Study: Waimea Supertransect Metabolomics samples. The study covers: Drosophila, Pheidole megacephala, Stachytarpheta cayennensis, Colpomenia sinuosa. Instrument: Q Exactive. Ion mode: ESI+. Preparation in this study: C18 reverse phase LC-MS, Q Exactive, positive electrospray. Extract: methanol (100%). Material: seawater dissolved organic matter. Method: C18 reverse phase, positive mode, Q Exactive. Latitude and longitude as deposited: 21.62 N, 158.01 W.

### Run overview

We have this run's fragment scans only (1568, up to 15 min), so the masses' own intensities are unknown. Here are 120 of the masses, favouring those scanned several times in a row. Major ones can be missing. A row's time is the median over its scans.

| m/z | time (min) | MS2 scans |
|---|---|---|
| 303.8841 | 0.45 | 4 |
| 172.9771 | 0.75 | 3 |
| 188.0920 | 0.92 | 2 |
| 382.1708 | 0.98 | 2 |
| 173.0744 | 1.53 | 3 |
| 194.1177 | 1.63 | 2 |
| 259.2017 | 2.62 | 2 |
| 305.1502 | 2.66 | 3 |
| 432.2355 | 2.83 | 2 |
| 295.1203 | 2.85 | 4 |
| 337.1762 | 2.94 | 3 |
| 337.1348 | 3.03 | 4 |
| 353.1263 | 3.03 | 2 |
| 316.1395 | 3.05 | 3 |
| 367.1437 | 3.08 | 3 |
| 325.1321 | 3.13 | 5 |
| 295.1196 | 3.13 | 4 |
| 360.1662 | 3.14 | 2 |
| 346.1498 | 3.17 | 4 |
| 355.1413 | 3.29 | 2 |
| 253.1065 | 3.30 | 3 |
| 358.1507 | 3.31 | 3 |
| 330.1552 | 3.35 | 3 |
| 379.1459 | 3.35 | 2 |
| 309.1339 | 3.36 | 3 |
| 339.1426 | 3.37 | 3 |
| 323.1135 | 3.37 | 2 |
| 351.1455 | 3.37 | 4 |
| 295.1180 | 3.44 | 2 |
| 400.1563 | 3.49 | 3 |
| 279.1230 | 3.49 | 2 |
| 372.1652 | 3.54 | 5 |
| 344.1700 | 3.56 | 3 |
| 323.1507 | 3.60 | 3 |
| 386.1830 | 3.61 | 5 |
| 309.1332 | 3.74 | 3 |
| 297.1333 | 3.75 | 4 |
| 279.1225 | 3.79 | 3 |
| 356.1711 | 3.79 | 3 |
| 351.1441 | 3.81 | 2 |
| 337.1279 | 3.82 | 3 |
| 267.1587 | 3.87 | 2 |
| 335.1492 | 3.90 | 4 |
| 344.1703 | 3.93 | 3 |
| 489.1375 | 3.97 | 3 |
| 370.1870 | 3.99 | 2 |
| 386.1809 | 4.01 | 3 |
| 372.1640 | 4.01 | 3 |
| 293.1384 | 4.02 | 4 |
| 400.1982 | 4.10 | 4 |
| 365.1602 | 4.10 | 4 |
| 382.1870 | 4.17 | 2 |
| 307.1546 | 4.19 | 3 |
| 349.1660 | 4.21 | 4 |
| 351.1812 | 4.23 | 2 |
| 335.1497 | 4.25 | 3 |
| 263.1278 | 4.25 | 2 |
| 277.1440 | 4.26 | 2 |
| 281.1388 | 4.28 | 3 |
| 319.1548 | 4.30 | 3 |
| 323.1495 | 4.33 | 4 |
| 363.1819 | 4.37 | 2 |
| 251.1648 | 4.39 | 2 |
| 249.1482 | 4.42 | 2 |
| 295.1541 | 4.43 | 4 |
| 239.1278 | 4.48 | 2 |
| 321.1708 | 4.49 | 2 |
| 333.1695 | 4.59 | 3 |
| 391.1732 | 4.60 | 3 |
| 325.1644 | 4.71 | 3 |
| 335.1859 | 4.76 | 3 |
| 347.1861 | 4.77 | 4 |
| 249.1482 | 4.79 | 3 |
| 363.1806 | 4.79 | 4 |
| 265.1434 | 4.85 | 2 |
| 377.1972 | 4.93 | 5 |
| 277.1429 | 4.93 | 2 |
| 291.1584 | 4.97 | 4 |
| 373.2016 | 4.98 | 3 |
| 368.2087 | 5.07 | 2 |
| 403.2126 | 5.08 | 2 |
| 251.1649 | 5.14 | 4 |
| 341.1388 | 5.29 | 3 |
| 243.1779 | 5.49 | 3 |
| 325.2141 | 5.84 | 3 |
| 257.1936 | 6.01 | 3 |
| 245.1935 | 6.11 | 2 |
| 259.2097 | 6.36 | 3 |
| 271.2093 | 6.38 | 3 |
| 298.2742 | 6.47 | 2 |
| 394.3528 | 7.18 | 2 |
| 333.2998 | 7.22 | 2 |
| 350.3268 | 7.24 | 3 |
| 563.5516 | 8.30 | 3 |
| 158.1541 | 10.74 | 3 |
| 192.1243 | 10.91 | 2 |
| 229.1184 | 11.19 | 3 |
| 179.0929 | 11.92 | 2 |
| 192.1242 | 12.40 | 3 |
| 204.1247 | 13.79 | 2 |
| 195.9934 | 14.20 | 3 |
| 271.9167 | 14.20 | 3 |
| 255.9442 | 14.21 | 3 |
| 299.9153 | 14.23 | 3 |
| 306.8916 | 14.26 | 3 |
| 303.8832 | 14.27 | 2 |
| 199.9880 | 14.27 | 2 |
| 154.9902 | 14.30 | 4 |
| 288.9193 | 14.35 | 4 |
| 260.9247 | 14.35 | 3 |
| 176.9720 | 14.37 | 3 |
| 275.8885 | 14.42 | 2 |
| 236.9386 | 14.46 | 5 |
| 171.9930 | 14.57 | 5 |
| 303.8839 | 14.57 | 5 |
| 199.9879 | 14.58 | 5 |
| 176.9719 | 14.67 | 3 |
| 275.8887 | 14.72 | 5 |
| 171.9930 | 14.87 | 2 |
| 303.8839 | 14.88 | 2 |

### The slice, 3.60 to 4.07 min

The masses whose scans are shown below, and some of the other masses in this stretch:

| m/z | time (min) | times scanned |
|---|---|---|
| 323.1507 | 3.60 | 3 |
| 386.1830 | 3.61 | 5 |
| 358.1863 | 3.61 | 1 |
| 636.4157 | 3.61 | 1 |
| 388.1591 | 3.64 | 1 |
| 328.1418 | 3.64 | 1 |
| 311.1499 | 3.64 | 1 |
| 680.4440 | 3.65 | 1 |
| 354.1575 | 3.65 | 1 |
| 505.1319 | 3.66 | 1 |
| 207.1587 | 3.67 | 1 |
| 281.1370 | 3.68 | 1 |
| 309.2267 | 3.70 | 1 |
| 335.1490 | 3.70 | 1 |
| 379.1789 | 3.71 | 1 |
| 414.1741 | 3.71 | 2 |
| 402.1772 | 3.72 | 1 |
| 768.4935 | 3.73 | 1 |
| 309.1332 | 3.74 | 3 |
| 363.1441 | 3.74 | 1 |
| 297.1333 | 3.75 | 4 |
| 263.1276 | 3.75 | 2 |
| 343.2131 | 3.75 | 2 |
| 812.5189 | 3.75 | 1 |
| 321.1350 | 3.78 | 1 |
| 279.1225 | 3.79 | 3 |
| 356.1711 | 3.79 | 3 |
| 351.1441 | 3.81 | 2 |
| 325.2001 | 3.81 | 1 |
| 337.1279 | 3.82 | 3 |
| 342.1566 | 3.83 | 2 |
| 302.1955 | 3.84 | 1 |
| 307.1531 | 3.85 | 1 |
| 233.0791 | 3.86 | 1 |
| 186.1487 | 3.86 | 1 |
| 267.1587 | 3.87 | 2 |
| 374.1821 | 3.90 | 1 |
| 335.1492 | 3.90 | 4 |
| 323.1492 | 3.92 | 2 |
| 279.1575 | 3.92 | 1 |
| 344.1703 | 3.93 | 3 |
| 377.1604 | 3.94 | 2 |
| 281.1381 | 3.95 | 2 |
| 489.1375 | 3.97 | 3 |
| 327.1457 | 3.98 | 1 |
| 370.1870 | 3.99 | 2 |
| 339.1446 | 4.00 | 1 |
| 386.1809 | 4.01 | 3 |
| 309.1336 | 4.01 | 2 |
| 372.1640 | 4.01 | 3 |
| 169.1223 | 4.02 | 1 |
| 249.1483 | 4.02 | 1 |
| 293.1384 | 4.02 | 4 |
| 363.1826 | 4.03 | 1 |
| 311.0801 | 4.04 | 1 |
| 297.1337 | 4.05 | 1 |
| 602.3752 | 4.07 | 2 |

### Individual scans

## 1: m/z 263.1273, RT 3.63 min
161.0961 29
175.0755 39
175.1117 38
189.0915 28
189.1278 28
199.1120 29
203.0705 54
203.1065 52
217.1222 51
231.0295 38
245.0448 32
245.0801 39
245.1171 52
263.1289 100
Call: Composition C15H19O4+; not identified further. Confidence 1.00.
Annotated peaks: 263.1289 = C15H19O4+ (precursor); 245.1171 = C15H17O3+ loss of H2O; 217.1222 = C14H17O2+ loss of CH2O2; 203.1065 = C13H15O2+ loss of C2H4O2; 203.0705 = C12H11O3+ loss of C3H8O; 199.1120 = C14H15O+ loss of CH2O2 + H2O; 189.1278 = C13H17O+ loss of C2H2O3; 189.0915 = C12H13O2+ loss of C3H6O2; 175.1117 = C12H15O+ loss of C3H4O3; 175.0755 = C11H11O2+ loss of C4H8O2; 161.0961 = C11H13O+ loss of C4H6O3

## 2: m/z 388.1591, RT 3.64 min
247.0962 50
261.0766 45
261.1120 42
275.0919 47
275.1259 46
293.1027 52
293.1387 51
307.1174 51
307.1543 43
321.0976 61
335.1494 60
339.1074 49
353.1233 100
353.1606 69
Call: Likely formula C17H22O9 ([M+NH4]+, ion C17H26NO9+). Confidence 0.96. Class: Prenol lipids.
Annotated peaks: 353.1233 = C17H21O8+ loss of H2O + NH3; 339.1074 = C16H19O8+; 321.0976 = C16H17O7+; 307.1174 = C16H19O6+; 293.1387 = C16H21O5+ loss of CH5NO4; 293.1027 = C15H17O6+; 275.0919 = C15H15O5+; 261.1120 = C15H17O4+; 261.0766 = C14H13O5+; 247.0962 = C14H15O4+

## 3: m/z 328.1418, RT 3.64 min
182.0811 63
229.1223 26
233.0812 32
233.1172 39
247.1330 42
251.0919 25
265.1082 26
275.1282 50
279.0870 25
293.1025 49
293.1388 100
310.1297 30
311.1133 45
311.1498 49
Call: Ion formula probably C15H22NO7+. Confidence 0.79.
Annotated peaks: 311.1133 = C15H19O7+ loss of NH3; 310.1297 = C15H20NO6+ loss of H2O; 293.1025 = C15H17O6+ loss of H2O + NH3; 279.0870 = C14H15O6+; 265.1082 = C14H17O5+ loss of CH5NO2; 251.0919 = C13H15O5+ loss of C2H7NO2; 233.1172 = C14H17O3+ loss of CH5NO4; 233.0812 = C13H13O4+; 182.0811 = C9H12NO3+ loss of C6H10O4

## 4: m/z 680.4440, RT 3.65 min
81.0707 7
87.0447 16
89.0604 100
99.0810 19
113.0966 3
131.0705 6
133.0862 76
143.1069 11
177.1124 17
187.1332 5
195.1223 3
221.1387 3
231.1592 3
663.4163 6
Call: [M+NH4]+ of C30H62O15; a weak lead is OCCOCCOCCOCCOCCOCCOCCCCOCCOCCOCCOCCOCCOCCOCCO or something close to it. Confidence 0.52. Class: Organooxygen compounds.
Annotated peaks: 663.4163 = C30H63O15+ loss of NH3; 187.1332 = C10H19O3+; 177.1124 = C8H17O4+; 143.1069 = C8H15O2+; 133.0862 = C6H13O3+; 131.0705 = C6H11O3+; 99.0810 = C6H11O+; 89.0604 = C4H9O2+; 87.0447 = C4H7O2+; 81.0707 = C6H9+

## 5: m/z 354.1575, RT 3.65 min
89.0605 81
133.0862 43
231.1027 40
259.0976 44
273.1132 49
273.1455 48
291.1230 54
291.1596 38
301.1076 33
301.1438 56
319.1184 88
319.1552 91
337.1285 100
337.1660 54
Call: Likely calcium adduct ion: CaC13H30O8+. Confidence 0.63.

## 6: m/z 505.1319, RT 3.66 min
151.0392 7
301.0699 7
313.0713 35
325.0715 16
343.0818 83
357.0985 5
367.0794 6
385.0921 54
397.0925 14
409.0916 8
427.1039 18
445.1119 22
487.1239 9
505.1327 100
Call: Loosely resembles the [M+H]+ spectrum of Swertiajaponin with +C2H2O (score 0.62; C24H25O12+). Candidate ion formulas, none certain: C22H26NaO12+ 0.53. Top candidate: [M+Na]+ of C22H26O12. If C22H26NaO12+: assigned product ions: 487.1239 C22H24NaO11+, 367.0794 C18H16NaO7+, 357.0985 C19H17O7+, 313.0713 C17H13O6+, 301.0699 C14H14NaO6+, 151.0392 C8H7O3+. Precursor loses H2O to 487.1239, C2H4O2 to 445.1119, C6H10O5 to 343.0818.

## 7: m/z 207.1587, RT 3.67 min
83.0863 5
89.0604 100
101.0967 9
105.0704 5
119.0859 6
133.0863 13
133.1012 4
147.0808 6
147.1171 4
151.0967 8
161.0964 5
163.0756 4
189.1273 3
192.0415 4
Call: [M+H]+ of C10H22O4; best candidate, uncertain: Triethylene glycol monobutyl ether, CCCCOCCOCCOCCO. Confidence 0.63. Class: Organooxygen compounds.
Annotated peaks: 151.0967 = C6H15O4+ loss of C4H8; 133.0863 = C6H13O3+ loss of C4H10O; 119.0859 = C9H11+; 105.0704 = C8H9+; 101.0967 = C6H13O+ loss of C4H10O3; 89.0604 = C4H9O2+ loss of C6H14O2; 83.0863 = C6H11+
Ranked candidates for C10H22O4 [M+H]+: Triethylene glycol monobutyl ether, CCCCOCCOCCOCCO (0.63); not listed (0.37)

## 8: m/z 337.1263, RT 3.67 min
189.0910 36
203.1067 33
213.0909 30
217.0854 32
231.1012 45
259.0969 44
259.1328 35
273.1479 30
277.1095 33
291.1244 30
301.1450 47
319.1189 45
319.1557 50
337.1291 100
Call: Ion formula probably C17H21O7+. Confidence 0.81.
Annotated peaks: 337.1291 = C17H21O7+ (precursor); 319.1189 = C17H19O6+ loss of H2O; 291.1244 = C16H19O5+ loss of CH2O2; 277.1095 = C15H17O5+ loss of C2H4O2; 259.1328 = C16H19O3+ loss of CH2O4; 259.0969 = C15H15O4+ loss of C2H6O3; 231.1012 = C14H15O3+ loss of C3H6O4; 213.0909 = C14H13O2+ loss of C3H8O5; 203.1067 = C13H15O2+ loss of C4H6O5; 189.0910 = C12H13O2+ loss of C5H8O5

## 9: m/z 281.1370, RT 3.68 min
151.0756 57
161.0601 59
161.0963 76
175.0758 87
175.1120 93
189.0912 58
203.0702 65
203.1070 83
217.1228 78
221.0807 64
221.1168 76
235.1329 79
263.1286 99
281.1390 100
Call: Composition C15H21O5+; not identified further. Confidence 1.00.
Annotated peaks: 281.1390 = C15H21O5+ (precursor); 263.1286 = C15H19O4+ loss of H2O; 235.1329 = C14H19O3+ loss of CH2O2; 221.1168 = C13H17O3+ loss of C2H4O2; 221.0807 = C12H13O4+ loss of C3H8O; 217.1228 = C14H17O2+ loss of CH2O2 + H2O; 203.1070 = C13H15O2+ loss of C2H6O3; 203.0702 = C12H11O3+; 189.0912 = C12H13O2+ loss of C3H8O3; 175.1120 = C12H15O+ loss of C3H6O4; 175.0758 = C11H11O2+ loss of C4H10O3; 161.0963 = C11H13O+ loss of C4H8O4; 161.0601 = C10H9O2+ loss of C5H12O3; 151.0756 = C9H11O2+ loss of C6H10O3

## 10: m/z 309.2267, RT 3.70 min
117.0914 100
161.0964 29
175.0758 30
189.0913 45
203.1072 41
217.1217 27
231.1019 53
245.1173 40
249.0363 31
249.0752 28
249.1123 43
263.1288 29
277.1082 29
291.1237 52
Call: Composition C15H33O6+; not identified further. This scan alone may not settle the call. Much of the strong signal is not assigned to this ion.

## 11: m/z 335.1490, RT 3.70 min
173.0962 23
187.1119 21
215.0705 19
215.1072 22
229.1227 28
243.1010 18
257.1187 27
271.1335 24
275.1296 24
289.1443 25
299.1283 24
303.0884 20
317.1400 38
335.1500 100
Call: Composition C18H23O6+; not identified further. Confidence 1.00.
Annotated peaks: 335.1500 = C18H23O6+ (precursor); 317.1400 = C18H21O5+ loss of H2O; 299.1283 = C18H19O4+ loss of 2 H2O; 289.1443 = C17H21O4+ loss of CH2O2; 275.1296 = C16H19O4+ loss of C2H4O2; 271.1335 = C17H19O3+ loss of CH2O2 + H2O; 257.1187 = C16H17O3+ loss of C2H6O3; 229.1227 = C15H17O2+ loss of C3H6O4; 215.1072 = C14H15O2+ loss of C4H8O4; 215.0705 = C13H11O3+ loss of C5H12O3; 187.1119 = C13H15O+ loss of C5H8O5; 173.0962 = C12H13O+ loss of C6H10O5

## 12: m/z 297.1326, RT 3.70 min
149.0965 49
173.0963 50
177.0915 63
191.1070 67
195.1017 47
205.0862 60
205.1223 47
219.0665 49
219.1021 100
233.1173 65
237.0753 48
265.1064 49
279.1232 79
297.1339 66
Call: Likely formula C15H20O6 ([M+H]+, ion C15H21O6+). Confidence 0.90.
Annotated peaks: 297.1339 = C15H21O6+ (precursor); 279.1232 = C15H19O5+ loss of H2O; 265.1064 = C14H17O5+ loss of CH4O; 237.0753 = C12H13O5+ loss of C3H8O; 233.1173 = C14H17O3+ loss of CH2O2 + H2O; 219.1021 = C13H15O3+ loss of C2H6O3; 219.0665 = C12H11O4+; 205.1223 = C13H17O2+ loss of C2H4O4; 205.0862 = C12H13O3+ loss of C3H8O3; 195.1017 = C11H15O3+ loss of C4H6O3; 191.1070 = C12H15O2+ loss of C3H6O4; 177.0915 = C11H13O2+ loss of C4H8O4; 173.0963 = C12H13O+ loss of C3H8O5; 149.0965 = C10H13O+ loss of C5H8O5

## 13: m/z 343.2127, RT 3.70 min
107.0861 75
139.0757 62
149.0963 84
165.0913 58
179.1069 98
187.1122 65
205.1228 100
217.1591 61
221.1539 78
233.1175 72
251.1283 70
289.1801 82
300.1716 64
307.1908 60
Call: Likely formula C18H30O6 ([M+H]+, ion C18H31O6+). Confidence 0.90.
Annotated peaks: 307.1908 = C18H27O4+ loss of 2 H2O; 289.1801 = C18H25O3+ loss of 3 H2O; 221.1539 = C14H21O2+ loss of C4H10O4; 217.1591 = C15H21O+; 187.1122 = C13H15O+; 179.1069 = C11H15O2+ loss of C7H16O4; 165.0913 = C10H13O2+ loss of C8H18O4; 149.0963 = C10H13O+ loss of C8H18O5; 139.0757 = C8H11O2+; 107.0861 = C8H11+

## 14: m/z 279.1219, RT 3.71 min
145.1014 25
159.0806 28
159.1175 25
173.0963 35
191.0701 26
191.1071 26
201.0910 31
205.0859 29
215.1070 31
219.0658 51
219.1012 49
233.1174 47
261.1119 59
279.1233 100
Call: Comes out with scan 12, and together they fit one molecule, C15H20O6, as [M+H]+ there and [M+H-H2O]+ here. That would make the ion C15H19O5+.
Annotated peaks: 279.1233 = C15H19O5+ (precursor); 261.1119 = C15H17O4+ loss of H2O; 233.1174 = C14H17O3+ loss of CH2O2; 219.1012 = C13H15O3+ loss of C2H4O2; 219.0658 = C12H11O4+ loss of C3H8O; 215.1070 = C14H15O2+ loss of CH2O2 + H2O; 205.0859 = C12H13O3+ loss of C3H6O2; 201.0910 = C13H13O2+ loss of C2H6O3; 191.1071 = C12H15O2+ loss of C3H4O3; 191.0701 = C11H11O3+ loss of C4H8O2; 173.0963 = C12H13O+ loss of C3H6O4; 159.1175 = C12H15+ loss of C3H4O5; 159.0806 = C11H11O+ loss of C4H8O4; 145.1014 = C11H13+ loss of C4H6O5

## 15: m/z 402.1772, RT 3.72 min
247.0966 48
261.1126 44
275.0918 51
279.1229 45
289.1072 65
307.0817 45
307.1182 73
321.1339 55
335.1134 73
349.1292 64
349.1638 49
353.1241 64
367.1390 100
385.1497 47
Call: Reads as metal adduct ion. Confidence 0.70.

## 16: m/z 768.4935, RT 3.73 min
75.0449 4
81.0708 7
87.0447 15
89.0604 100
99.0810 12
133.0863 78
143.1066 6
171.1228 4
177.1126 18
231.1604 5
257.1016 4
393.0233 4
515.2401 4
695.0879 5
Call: Likely formula C34H70O17 ([M+NH4]+, ion C34H74NO17+). Confidence 0.90. Class: Organooxygen compounds.
Annotated peaks: 231.1604 = C12H23O4+; 177.1126 = C8H17O4+; 143.1066 = C8H15O2+; 133.0863 = C6H13O3+; 99.0810 = C6H11O+; 89.0604 = C4H9O2+; 87.0447 = C4H7O2+; 81.0708 = C6H9+
Ranked candidates for C34H70O17 [M+NH4]+: CCC(CO)(COCCOCCOCCOCCOCCOCCOCCO)COCCOCCOCCOCCOCCOCCOCCO (in silico) (0.07); CCC(COCCOCCOCCOCCO)(COCCOCCOCCOCCOCCO)COCCOCCOCCOCCOCCO (in silico) (0.04); not listed (0.89)

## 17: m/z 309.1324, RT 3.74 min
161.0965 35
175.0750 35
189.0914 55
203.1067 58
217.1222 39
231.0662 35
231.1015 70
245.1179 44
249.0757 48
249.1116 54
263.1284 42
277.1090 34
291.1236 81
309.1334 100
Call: Composition C16H21O6+; not identified further. Confidence 1.00.
Annotated peaks: 309.1334 = C16H21O6+ (precursor); 291.1236 = C16H19O5+ loss of H2O; 277.1090 = C15H17O5+ loss of CH4O; 263.1284 = C15H19O4+ loss of CH2O2; 249.1116 = C14H17O4+ loss of C2H4O2; 249.0757 = C13H13O5+ loss of C3H8O; 245.1179 = C15H17O3+ loss of CH2O2 + H2O; 231.1015 = C14H15O3+ loss of C2H6O3; 231.0662 = C13H11O4+; 217.1222 = C14H17O2+ loss of C2H4O4; 203.1067 = C13H15O2+ loss of C3H6O4; 189.0914 = C12H13O2+ loss of C4H8O4; 175.0750 = C11H11O2+ loss of C5H10O4; 161.0965 = C11H13O+ loss of C5H8O5

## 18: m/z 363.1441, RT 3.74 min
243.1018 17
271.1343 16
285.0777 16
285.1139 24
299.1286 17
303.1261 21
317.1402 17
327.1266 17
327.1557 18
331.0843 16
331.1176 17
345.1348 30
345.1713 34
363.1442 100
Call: Likely formula C19H22O7 ([M+H]+, ion C19H23O7+). Confidence 0.81.
Annotated peaks: 363.1442 = C19H23O7+ (precursor); 345.1348 = C19H21O6+ loss of H2O; 331.1176 = C18H19O6+ loss of CH4O; 317.1402 = C18H21O5+ loss of CH2O2; 299.1286 = C18H19O4+ loss of CH2O2 + H2O; 285.1139 = C17H17O4+ loss of C2H6O3; 285.0777 = C16H13O5+; 271.1343 = C17H19O3+ loss of C2H4O4; 243.1018 = C15H15O3+ loss of C4H8O4

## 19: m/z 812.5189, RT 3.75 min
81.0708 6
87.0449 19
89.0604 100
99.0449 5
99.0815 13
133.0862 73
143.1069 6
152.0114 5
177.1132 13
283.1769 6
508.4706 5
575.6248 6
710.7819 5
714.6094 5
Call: Likely formula C36H74O18 ([M+NH4]+, ion C36H78NO18+). Confidence 0.89. Class: Organooxygen compounds.
Annotated peaks: 283.1769 = C12H27O7+; 177.1132 = C8H17O4+; 143.1069 = C8H15O2+; 133.0862 = C6H13O3+; 99.0815 = C6H11O+; 99.0449 = C5H7O2+; 89.0604 = C4H9O2+; 87.0449 = C4H7O2+; 81.0708 = C6H9+

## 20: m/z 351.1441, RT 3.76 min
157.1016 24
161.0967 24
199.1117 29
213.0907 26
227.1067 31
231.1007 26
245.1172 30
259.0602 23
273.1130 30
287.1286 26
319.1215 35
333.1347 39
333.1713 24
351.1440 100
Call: Likely formula C18H22O7 ([M+H]+, ion C18H23O7+). Confidence 0.72.
Annotated peaks: 351.1440 = C18H23O7+ (precursor); 333.1347 = C18H21O6+ loss of H2O; 287.1286 = C17H19O4+ loss of CH2O2 + H2O; 273.1130 = C16H17O4+ loss of C2H6O3; 245.1172 = C15H17O3+ loss of C3H6O4; 227.1067 = C15H15O2+ loss of C3H8O5; 213.0907 = C14H13O2+ loss of C4H10O5; 199.1117 = C14H15O+ loss of C4H8O6; 161.0967 = C11H13O+ loss of C7H10O6; 157.1016 = C12H13+ loss of C6H10O7

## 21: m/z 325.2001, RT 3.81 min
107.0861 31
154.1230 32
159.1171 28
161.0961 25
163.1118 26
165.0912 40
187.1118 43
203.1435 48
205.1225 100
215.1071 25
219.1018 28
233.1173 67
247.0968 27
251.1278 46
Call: Likely formula C18H28O5 ([M+H]+, ion C18H29O5+). Confidence 0.82.
Annotated peaks: 251.1278 = C14H19O4+ loss of C4H10O; 205.1225 = C13H17O2+ loss of C5H12O3; 203.1435 = C14H19O+ loss of C4H10O4; 165.0912 = C10H13O2+ loss of C8H16O3; 163.1118 = C11H15O+ loss of C7H14O4; 161.0961 = C11H13O+ loss of C7H16O4; 159.1171 = C12H15+ loss of C6H14O5; 107.0861 = C8H11+

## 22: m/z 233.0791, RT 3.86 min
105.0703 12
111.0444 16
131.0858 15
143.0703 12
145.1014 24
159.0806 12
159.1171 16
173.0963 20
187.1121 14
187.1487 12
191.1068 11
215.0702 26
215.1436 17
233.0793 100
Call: Likely formula C11H14O4 ([M+Na]+, ion C11H14NaO4+). Confidence 0.85.
Annotated peaks: 233.0793 = C11H14NaO4+ (precursor); 159.0806 = C11H11O+; 143.0703 = C7H11O3+ loss of C4H3NaO; 131.0858 = C10H11+ loss of CH3NaO4; 111.0444 = C6H7O2+ loss of C5H7NaO2; 105.0703 = C8H9+ loss of C3H5NaO4

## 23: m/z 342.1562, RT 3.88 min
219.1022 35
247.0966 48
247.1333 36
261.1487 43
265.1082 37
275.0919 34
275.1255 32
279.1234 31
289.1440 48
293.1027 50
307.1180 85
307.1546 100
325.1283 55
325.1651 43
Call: Likely formula C16H20O7 ([M+NH4]+, ion C16H24NO7+). Confidence 0.94.
Annotated peaks: 325.1283 = C16H21O7+ loss of NH3; 307.1180 = C16H19O6+ loss of H2O + NH3; 293.1027 = C15H17O6+; 279.1234 = C15H19O5+ loss of CH5NO2; 275.0919 = C15H15O5+; 265.1082 = C14H17O5+ loss of C2H7NO2; 247.1333 = C15H19O3+ loss of CH5NO4; 247.0966 = C14H15O4+; 219.1022 = C13H15O3+ loss of C3H9NO4

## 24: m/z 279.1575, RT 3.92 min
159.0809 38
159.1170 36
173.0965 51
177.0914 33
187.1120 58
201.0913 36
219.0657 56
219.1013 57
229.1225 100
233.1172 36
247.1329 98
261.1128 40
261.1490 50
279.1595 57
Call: Likely formula C16H22O4 ([M+H]+, ion C16H23O4+). This scan alone may not settle the call. Confidence 0.78.
Annotated peaks: 279.1595 = C16H23O4+ (precursor); 261.1490 = C16H21O3+ loss of H2O; 247.1329 = C15H19O3+ loss of CH4O; 233.1172 = C14H17O3+ loss of C2H6O; 229.1225 = C15H17O2+; 219.1013 = C13H15O3+ loss of C3H8O; 201.0913 = C13H13O2+; 187.1120 = C13H15O+ loss of C3H8O3; 177.0914 = C11H13O2+ loss of C5H10O2; 173.0965 = C12H13O+ loss of C4H10O3; 159.1170 = C12H15+ loss of C4H8O4; 159.0809 = C11H11O+ loss of C5H12O3

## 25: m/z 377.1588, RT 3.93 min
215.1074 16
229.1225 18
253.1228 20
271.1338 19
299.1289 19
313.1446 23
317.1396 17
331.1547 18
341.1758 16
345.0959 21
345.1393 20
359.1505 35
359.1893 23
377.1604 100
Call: Likely formula C20H24O7 ([M+H]+, ion C20H25O7+). Confidence 0.85.
Annotated peaks: 377.1604 = C20H25O7+ (precursor); 359.1505 = C20H23O6+ loss of H2O; 331.1547 = C19H23O5+ loss of CH2O2; 317.1396 = C18H21O5+ loss of C2H4O2; 313.1446 = C19H21O4+ loss of CH2O2 + H2O; 299.1289 = C18H19O4+ loss of C2H6O3; 271.1338 = C17H19O3+ loss of C3H6O4; 253.1228 = C17H17O2+ loss of C3H8O5; 229.1225 = C15H17O2+ loss of C5H8O5; 215.1074 = C14H15O2+ loss of C6H10O5
Ranked candidates for C20H24O7 [M+H]+: Ailanthone, C=C1C(O)C2(O)OCC34C(CC5C(C)=CC(=O)C(O)C5(C)C23)OC(=O)CC14 (0.43); Shinjudilactone, CC1=CC(=O)C(O)C2(C)C1CC1OC(=O)CC3C(C)C4(O)C(=O)OCC13C42 (0.14); CC1C(=O)OC2CC34C5CC(C(C)(C)C)C36CC(=O)OC6OC4(C(=O)O5)C21 (0.04); not listed (0.39)

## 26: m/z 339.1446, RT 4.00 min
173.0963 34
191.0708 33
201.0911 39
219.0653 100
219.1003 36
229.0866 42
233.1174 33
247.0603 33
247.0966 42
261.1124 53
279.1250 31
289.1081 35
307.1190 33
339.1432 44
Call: Likely formula C17H22O7 ([M+H]+, ion C17H23O7+). Confidence 0.86.
Annotated peaks: 339.1432 = C17H23O7+ (precursor); 307.1190 = C16H19O6+ loss of CH4O; 289.1081 = C16H17O5+; 279.1250 = C15H19O5+ loss of C2H4O2; 261.1124 = C15H17O4+ loss of C2H6O3; 247.0966 = C14H15O4+ loss of C3H8O3; 233.1174 = C14H17O3+ loss of C3H6O4; 229.0866 = C14H13O3+; 219.0653 = C12H11O4+ loss of C5H12O3; 201.0911 = C13H13O2+ loss of C4H10O5; 191.0708 = C11H11O3+ loss of C6H12O4; 173.0963 = C12H13O+ loss of C5H10O6

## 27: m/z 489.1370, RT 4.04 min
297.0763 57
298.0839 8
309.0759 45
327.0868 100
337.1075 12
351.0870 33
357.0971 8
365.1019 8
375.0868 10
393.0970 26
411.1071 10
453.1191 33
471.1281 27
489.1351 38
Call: Likely formula C24H24O11 ([M+H]+, ion C24H25O11+). Confidence 0.98. Class: Flavonoids.
Annotated peaks: 489.1351 = C24H25O11+ (precursor); 471.1281 = C24H23O10+ loss of H2O; 453.1191 = C24H21O9+ loss of 2 H2O; 411.1071 = C22H19O8+ loss of C2H6O3; 393.0970 = C22H17O7+; 375.0868 = C22H15O6+; 365.1019 = C21H17O6+ loss of C3H8O5; 357.0971 = C19H17O7+ loss of C5H8O4; 351.0870 = C20H15O6+ loss of C4H10O5; 337.1075 = C20H17O5+ loss of C4H8O6; 327.0868 = C18H15O6+ loss of C6H10O5; 309.0759 = C18H13O5+ loss of C6H12O6; 297.0763 = C17H13O5+ loss of C7H12O6
Ranked candidates for C24H24O11 [M+H]+: COc1ccc(-c2cc(=O)c3c(O)cc(O)c(C4OC(COC(C)=O)C(O)C(O)C4O)c3o2)cc1 (in silico) (0.13); not listed (0.87)

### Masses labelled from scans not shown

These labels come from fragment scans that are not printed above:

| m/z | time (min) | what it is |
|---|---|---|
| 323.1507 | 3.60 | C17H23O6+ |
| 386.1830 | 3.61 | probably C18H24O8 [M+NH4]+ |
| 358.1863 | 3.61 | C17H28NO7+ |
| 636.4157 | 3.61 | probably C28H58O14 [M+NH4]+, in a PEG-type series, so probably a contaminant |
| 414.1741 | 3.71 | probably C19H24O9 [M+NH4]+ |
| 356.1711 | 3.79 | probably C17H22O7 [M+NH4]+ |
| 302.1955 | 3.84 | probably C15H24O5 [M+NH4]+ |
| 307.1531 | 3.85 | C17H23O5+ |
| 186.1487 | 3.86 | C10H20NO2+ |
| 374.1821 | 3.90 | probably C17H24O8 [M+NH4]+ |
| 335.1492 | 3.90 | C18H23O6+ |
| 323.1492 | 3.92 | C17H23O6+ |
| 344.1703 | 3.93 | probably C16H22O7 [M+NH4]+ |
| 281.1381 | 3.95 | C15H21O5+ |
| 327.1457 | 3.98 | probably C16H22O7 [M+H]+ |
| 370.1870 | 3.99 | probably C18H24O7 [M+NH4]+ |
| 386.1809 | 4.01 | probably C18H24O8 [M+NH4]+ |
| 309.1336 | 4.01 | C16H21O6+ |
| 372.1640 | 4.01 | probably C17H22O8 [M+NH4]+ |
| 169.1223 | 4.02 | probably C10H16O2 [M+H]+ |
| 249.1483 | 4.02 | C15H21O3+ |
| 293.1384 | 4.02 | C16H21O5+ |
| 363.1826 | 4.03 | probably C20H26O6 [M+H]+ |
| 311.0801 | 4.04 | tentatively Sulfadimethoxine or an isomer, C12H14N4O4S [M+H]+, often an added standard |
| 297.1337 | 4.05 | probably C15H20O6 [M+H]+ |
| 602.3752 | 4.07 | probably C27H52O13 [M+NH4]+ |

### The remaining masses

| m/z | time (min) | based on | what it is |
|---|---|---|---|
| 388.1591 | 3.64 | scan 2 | probably C17H22O9 [M+NH4]+ |
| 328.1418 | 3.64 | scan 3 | tentatively C15H22NO7+ |
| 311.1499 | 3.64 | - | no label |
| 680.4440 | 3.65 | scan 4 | tentatively OCCOCCOCCOCCOCCOCCOCCCCOCCOCCOCCOCCOCCOCCOCCO or an isomer, C30H62O15 [M+NH4]+, usually a lab contaminant |
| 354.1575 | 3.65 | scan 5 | probably a calcium adduct ion |
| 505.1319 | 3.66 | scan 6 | no label |
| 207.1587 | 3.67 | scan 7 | tentatively Triethylene glycol monobutyl ether, C10H22O4 [M+H]+, usually a lab contaminant |
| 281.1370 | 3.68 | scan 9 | C15H21O5+ |
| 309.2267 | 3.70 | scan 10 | probably C15H33O6+ (the spectrum may be mixed) |
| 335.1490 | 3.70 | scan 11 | C18H23O6+ |
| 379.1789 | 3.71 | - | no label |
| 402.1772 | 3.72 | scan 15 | probably a metal adduct ion |
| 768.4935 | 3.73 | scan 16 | probably C34H70O17 [M+NH4]+ |
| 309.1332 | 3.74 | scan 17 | C16H21O6+ |
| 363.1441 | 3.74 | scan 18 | probably C19H22O7 [M+H]+ |
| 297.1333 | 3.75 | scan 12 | probably C15H20O6 [M+H]+ |
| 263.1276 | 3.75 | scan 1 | C15H19O4+ |
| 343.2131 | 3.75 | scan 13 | probably C18H30O6 [M+H]+ |
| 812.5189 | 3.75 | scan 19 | probably C36H74O18 [M+NH4]+ |
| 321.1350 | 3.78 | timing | probably [M+H-H2O]+ of the molecule that gives 356.1711 (C17H22O7) |
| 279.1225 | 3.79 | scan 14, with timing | probably [M+H-H2O]+ of the molecule that gives 297.1333 (C15H20O6) |
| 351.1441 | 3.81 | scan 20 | probably C18H22O7 [M+H]+ |
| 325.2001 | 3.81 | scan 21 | probably C18H28O5 [M+H]+ |
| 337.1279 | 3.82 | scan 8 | tentatively C17H21O7+ |
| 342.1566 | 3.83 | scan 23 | probably C16H20O7 [M+NH4]+ |
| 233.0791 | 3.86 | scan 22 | probably C11H14O4 [M+Na]+ |
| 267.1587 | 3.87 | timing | probably [M+H-H2O]+ of the molecule that gives 302.1955 (C15H24O5) |
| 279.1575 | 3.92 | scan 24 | probably C16H22O4 [M+H]+ |
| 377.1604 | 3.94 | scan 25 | probably C20H24O7 [M+H]+ |
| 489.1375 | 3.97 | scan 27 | probably C24H24O11 [M+H]+ |
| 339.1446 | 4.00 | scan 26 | probably C17H22O7 [M+H]+ |

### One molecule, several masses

- At 3.75 min, 2 masses probably come from one molecule, C15H20O6: 297.1333 [M+H]+ and 279.1225 [M+H-H2O]+.
- At 3.79 min, 2 masses probably come from one molecule, C17H22O7: 356.1711 [M+NH4]+ and 321.1350 [M+H-H2O]+.
- At 3.84 min, 2 masses probably come from one molecule, C15H24O5: 302.1955 [M+NH4]+ and 267.1587 [M+H-H2O]+.